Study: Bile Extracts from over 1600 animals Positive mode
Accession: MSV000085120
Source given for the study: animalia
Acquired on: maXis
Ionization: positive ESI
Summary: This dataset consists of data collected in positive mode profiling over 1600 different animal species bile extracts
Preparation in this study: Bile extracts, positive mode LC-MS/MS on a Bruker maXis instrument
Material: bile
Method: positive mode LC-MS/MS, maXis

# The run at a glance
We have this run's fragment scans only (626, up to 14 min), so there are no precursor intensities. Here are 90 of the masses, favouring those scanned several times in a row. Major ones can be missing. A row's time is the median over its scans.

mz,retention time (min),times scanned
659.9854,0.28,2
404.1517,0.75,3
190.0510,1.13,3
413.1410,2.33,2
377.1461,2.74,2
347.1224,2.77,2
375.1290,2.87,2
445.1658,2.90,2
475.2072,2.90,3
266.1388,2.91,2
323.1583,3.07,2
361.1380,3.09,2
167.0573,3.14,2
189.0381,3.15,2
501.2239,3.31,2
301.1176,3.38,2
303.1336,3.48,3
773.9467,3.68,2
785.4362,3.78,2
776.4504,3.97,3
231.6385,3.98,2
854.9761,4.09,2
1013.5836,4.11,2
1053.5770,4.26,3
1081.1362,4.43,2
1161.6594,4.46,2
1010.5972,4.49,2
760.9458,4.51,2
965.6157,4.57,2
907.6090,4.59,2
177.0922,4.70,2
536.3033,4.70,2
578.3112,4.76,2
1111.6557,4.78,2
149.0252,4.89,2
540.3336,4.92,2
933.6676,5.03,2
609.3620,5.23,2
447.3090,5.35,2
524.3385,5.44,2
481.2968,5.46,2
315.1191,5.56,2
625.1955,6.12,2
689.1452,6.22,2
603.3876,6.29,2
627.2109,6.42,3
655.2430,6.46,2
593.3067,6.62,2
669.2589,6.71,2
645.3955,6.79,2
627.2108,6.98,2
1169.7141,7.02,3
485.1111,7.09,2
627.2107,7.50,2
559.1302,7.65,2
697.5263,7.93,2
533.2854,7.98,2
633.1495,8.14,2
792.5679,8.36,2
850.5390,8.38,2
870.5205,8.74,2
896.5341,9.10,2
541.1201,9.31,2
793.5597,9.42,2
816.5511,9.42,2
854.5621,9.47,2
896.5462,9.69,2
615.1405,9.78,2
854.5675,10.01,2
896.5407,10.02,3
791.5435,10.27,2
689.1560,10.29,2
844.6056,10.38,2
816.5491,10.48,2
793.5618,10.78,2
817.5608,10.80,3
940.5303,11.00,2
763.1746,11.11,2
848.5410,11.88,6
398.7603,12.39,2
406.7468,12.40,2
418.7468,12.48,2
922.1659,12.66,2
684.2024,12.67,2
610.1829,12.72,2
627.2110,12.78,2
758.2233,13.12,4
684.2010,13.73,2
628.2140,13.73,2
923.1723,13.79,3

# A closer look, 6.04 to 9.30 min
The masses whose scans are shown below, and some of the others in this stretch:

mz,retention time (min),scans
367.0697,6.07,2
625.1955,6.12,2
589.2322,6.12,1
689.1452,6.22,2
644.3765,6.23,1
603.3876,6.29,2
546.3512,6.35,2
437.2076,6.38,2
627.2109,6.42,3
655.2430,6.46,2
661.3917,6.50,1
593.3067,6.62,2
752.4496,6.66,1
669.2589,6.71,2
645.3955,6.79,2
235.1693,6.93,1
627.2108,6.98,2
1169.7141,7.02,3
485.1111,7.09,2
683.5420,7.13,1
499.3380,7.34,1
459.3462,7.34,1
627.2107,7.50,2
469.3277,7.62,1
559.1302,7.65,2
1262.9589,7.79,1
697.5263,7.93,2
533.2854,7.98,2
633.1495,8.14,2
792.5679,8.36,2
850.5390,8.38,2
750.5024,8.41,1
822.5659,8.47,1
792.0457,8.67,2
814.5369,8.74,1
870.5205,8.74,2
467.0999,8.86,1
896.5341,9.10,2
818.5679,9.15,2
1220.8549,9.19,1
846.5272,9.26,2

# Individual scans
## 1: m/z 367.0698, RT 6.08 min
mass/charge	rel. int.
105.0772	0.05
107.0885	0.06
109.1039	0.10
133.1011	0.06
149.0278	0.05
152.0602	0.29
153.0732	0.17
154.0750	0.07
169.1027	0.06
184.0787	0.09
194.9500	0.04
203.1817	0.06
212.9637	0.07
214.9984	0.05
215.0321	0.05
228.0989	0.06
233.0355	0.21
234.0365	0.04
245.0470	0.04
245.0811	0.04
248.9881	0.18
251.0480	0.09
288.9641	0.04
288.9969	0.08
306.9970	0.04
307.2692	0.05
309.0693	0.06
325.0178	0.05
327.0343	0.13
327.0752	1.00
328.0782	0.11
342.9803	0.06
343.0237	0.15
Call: Likely metal adduct ion. Estimated probability 0.56.

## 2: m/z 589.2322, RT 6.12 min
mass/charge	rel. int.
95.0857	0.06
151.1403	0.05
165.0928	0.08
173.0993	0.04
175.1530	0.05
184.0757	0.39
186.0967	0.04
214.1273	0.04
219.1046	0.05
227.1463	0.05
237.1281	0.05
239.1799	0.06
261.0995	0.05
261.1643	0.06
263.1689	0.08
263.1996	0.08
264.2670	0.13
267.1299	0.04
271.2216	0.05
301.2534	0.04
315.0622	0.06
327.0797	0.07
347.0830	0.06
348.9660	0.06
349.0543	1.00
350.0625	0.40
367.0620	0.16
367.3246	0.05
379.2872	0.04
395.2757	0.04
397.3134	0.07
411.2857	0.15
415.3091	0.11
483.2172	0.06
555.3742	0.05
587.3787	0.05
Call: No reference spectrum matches. Formula: undetermined. By mass alone: 165.0928 C10H13O2+, 95.0857 C7H11+.

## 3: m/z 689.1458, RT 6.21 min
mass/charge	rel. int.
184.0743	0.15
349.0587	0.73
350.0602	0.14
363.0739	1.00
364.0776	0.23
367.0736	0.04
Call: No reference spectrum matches. Tentative formulas, best first: C35H29O15+, score 0.23.

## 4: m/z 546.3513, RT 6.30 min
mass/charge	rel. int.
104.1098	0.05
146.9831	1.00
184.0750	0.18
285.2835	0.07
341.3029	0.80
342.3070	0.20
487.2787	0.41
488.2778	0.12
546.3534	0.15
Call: Probably LPC 18:0, C26H54NO7P, as [M+Na]+. Estimated probability 0.75.
Peaks:
  m/z 146.9831 C2H5NaO4P+
  m/z 487.2787 C23H45NaO7P+ (C3H9N lost)
  m/z 488.2778 C22H44NNaO7P+ (C4H10 lost)
  m/z 546.3534 C26H54NNaO7P+ (precursor)

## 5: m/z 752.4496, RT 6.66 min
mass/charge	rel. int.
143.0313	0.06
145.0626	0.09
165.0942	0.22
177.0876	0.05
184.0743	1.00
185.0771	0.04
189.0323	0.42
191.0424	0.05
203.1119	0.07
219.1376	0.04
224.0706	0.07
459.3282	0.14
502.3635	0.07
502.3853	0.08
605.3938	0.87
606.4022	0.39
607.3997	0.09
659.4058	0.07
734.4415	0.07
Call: A weak lead: PS 34:6, C40H66NO10P, [M+H]+. Estimated probability 0.67.
Peaks:
  m/z 184.0743 C5H15NO4P+
  m/z 189.0323 C7H10O4P+
  m/z 219.1376 C14H19O2+
  m/z 502.3635 C27H53NO5P+
  m/z 734.4415 C40H65NO9P+ (H2O lost)

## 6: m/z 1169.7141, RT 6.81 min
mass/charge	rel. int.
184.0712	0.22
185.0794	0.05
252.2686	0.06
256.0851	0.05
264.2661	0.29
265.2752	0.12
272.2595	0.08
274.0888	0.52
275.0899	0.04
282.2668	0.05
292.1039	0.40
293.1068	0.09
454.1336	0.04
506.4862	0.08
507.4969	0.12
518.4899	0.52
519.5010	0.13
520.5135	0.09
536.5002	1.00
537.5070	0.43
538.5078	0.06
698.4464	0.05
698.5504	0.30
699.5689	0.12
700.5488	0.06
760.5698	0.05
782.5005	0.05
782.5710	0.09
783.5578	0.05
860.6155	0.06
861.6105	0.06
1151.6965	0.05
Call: Tentative composition C57H105N2O22+. Estimated probability 0.86. Class: Sphingolipids.
Peaks:
  m/z 252.2686 C17H34N+
  m/z 272.2595 C16H34NO2+
  m/z 274.0888 C18H12NO2+
  m/z 292.1039 C11H18NO8+
  m/z 507.4969 C37H63+
  m/z 698.4464 C37H64NO11+
  m/z 699.5689 C43H75N2O5+
  m/z 700.5488 C43H74NO6+
  m/z 760.5698 C45H78NO8+
  m/z 782.5710 C40H80NO13+
  m/z 783.5578 C39H79N2O13+
  m/z 860.6155 C46H86NO13+
  m/z 861.6105 C45H85N2O13+

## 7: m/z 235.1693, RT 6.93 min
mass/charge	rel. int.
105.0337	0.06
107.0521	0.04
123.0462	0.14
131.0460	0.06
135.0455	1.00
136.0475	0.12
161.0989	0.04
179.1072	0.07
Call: C15H23O2+; most likely C15H22O2 as [M+H]+. No structure assigned. Estimated probability 0.91.
Peaks:
  m/z 105.0337 C7H5O+ (C8H18O lost)
  m/z 135.0455 C8H7O2+ (C7H16 lost)
  m/z 179.1072 C11H15O2+ (C4H8 lost)

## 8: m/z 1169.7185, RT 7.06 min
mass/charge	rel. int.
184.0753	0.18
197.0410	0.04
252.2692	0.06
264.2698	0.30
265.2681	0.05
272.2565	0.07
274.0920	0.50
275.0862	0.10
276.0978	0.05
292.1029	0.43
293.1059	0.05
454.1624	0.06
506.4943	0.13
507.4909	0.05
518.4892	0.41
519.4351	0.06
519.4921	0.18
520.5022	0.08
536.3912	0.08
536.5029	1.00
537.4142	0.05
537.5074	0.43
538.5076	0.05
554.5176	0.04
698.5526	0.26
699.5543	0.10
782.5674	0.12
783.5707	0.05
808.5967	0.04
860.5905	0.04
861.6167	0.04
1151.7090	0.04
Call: Tentative composition C57H105N2O22+. Estimated probability 0.86.
Peaks:
  m/z 184.0753 C12H10NO+
  m/z 197.0410 C4H9N2O7+
  m/z 252.2692 C17H34N+
  m/z 264.2698 C18H34N+
  m/z 274.0920 C11H16NO7+
  m/z 292.1029 C11H18NO8+
  m/z 454.1624 C35H20N+
  m/z 506.4943 C33H64NO2+
  m/z 782.5674 C40H80NO13+
  m/z 808.5967 C46H82NO10+
  m/z 861.6167 C43H89O16+
  m/z 1151.7090 C57H103N2O21+ (H2O lost)

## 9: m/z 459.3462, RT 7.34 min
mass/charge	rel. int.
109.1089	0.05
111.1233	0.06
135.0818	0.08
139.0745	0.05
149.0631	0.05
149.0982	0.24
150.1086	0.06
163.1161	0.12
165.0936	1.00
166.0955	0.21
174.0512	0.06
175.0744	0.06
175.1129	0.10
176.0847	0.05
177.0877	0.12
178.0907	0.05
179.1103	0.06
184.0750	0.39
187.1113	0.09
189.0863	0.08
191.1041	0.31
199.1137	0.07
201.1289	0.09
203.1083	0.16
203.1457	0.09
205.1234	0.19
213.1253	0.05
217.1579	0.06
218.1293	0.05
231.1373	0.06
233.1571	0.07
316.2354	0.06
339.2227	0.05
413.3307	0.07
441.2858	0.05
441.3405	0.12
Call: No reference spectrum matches. Formula: undetermined. Neutral losses: H2O to 441.3405. By mass alone: 135.0818 C9H11O+.

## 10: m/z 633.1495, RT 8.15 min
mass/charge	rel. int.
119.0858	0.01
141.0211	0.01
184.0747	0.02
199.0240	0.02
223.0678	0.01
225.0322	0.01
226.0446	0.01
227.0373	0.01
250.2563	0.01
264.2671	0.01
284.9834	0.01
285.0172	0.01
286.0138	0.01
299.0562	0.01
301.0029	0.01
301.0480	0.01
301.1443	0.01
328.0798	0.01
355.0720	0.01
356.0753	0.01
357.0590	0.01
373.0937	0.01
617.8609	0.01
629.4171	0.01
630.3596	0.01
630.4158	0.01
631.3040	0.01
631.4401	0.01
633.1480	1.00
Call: Likely siloxane background ion. A better scan would help confirm this. Estimated probability 0.93.

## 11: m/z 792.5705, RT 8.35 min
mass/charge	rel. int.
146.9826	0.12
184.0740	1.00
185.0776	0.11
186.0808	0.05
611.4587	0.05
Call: Tentative composition C42H83NO10P+. A better scan would help confirm this. Estimated probability 0.74.
Peaks:
  m/z 184.0740 C5H15NO4P+

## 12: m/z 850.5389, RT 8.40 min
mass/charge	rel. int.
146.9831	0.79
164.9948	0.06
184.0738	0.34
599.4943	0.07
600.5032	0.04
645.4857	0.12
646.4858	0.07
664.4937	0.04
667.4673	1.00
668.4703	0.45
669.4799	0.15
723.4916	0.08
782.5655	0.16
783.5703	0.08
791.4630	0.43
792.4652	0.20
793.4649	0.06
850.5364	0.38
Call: C48H78NNaO8P+; most likely C48H78NO8P as [M+Na]+. No structure assigned. Estimated probability 0.92.
Peaks:
  m/z 146.9831 C2H5NaO4P+
  m/z 791.4630 C45H69NaO8P+ (C3H9N lost)
  m/z 850.5364 C48H78NNaO8P+ (precursor)

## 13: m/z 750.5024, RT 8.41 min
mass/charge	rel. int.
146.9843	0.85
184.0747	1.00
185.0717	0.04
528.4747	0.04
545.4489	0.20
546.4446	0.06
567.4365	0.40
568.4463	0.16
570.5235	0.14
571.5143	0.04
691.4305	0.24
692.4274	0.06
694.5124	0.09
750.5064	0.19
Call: The ion is C40H74NNaO8P+. Estimated probability 0.96.
Peaks:
  m/z 146.9843 C4H4O4P+
  m/z 568.4463 C31H64NNaO4P+ (C9H10O4 lost)
  m/z 571.5143 C38H67O3+ (C2H7NNaO5P lost)
  m/z 691.4305 C37H65NaO8P+ (C3H9N lost)
  m/z 692.4274 C36H64NNaO8P+ (C4H10 lost)
  m/z 694.5124 C38H74NNaO6P+ (C2O2 lost)
  m/z 750.5064 C40H74NNaO8P+ (precursor)

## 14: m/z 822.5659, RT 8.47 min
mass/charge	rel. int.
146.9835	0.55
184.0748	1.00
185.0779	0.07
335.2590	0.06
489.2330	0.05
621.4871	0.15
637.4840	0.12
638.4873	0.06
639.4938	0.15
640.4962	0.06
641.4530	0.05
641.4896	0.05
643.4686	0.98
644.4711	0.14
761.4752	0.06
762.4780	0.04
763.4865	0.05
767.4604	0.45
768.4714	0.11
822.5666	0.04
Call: A weak lead: PC 38:6;O, C46H80NO9P, [M+H]+. A better scan would help confirm this. Estimated probability 0.65.
Peaks:
  m/z 146.9835 C4H4O4P+
  m/z 184.0748 C5H15NO4P+
  m/z 335.2590 C21H35O3+
  m/z 641.4530 C36H66O7P+ (C10H15NO2 lost)
  m/z 822.5666 C46H81NO9P+ (precursor)

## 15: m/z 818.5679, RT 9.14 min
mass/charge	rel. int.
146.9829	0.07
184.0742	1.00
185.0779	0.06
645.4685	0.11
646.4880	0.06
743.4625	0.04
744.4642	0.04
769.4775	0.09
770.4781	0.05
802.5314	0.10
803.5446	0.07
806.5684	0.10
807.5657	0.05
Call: The ion is C45H82NNaO8P+. Another ion of the same compound would help confirm this. Estimated probability 0.93.
Peaks:
  m/z 146.9829 C2H5NaO4P+

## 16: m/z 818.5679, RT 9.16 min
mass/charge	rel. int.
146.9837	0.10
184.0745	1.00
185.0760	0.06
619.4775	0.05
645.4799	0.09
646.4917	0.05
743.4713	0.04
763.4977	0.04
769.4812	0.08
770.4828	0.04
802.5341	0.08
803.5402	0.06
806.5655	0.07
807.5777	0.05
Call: Tentative composition C45H82NNaO8P+. Another ion of the same compound would help confirm this. Estimated probability 0.81.
Peaks:
  m/z 146.9837 C4H4O4P+
  m/z 802.5341 C44H78NNaO8P+ (CH4 lost)

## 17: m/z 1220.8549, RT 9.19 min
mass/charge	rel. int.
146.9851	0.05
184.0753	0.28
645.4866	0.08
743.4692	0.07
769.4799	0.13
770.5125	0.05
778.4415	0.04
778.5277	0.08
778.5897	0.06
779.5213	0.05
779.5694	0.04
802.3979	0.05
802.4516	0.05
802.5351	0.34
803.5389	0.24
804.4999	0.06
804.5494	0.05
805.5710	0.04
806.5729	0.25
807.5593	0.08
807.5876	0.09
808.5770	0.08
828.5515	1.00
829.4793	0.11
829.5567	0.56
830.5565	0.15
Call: Tentative composition C62H114N11O13+. Estimated probability 0.64.
Peaks:
  m/z 802.4516 C42H64N3O12+
  m/z 829.4793 C36H65N10O12+

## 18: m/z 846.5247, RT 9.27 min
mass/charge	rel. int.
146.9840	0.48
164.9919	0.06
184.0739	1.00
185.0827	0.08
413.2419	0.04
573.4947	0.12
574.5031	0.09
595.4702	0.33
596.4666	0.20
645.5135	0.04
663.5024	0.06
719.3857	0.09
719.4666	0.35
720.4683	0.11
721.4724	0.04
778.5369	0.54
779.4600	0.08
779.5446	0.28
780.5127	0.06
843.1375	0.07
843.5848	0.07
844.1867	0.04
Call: Tentative composition C45H78NNaO10P+. Another ion of the same compound would help confirm this. Estimated probability 0.59.
Peaks:
  m/z 146.9840 C4H4O4P+
  m/z 164.9919 C2H7NaO5P+
  m/z 185.0827 C9H13O4+
  m/z 780.5127 C41H76NNaO9P+ (C4H2O lost)

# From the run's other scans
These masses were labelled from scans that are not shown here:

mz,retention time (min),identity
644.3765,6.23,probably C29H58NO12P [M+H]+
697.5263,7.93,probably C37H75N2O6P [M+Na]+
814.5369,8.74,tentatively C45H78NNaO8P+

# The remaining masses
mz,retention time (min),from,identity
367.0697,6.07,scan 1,probably a metal adduct ion
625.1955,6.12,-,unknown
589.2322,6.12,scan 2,unknown
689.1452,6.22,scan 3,unknown
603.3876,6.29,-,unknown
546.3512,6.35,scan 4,"likely LPC 18:0, C26H54NO7P [M+Na]+"
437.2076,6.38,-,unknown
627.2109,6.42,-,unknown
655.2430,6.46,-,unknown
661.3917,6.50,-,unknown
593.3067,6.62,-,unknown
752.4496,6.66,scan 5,"tentatively PS 34:6, C40H66NO10P [M+H]+"
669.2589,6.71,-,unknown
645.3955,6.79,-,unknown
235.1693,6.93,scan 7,probably C15H22O2 [M+H]+
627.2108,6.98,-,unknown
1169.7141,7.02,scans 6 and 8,tentatively C57H105N2O22+
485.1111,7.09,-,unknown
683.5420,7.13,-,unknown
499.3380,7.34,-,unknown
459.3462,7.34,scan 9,unknown
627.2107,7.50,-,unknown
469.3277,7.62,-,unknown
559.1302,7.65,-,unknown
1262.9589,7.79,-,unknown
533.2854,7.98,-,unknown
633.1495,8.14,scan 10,probably a siloxane background ion
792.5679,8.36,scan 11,tentatively C42H83NO10P+
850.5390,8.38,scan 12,probably C48H78NO8P [M+Na]+
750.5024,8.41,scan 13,C40H74NNaO8P+
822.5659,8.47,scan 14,"tentatively PC 38:6;O, C46H80NO9P [M+H]+"
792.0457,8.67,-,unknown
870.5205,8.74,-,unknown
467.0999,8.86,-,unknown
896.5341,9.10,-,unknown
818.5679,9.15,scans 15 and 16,probably C45H82NNaO8P+
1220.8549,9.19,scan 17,tentatively C62H114N11O13+
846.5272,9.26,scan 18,tentatively C45H78NNaO10P+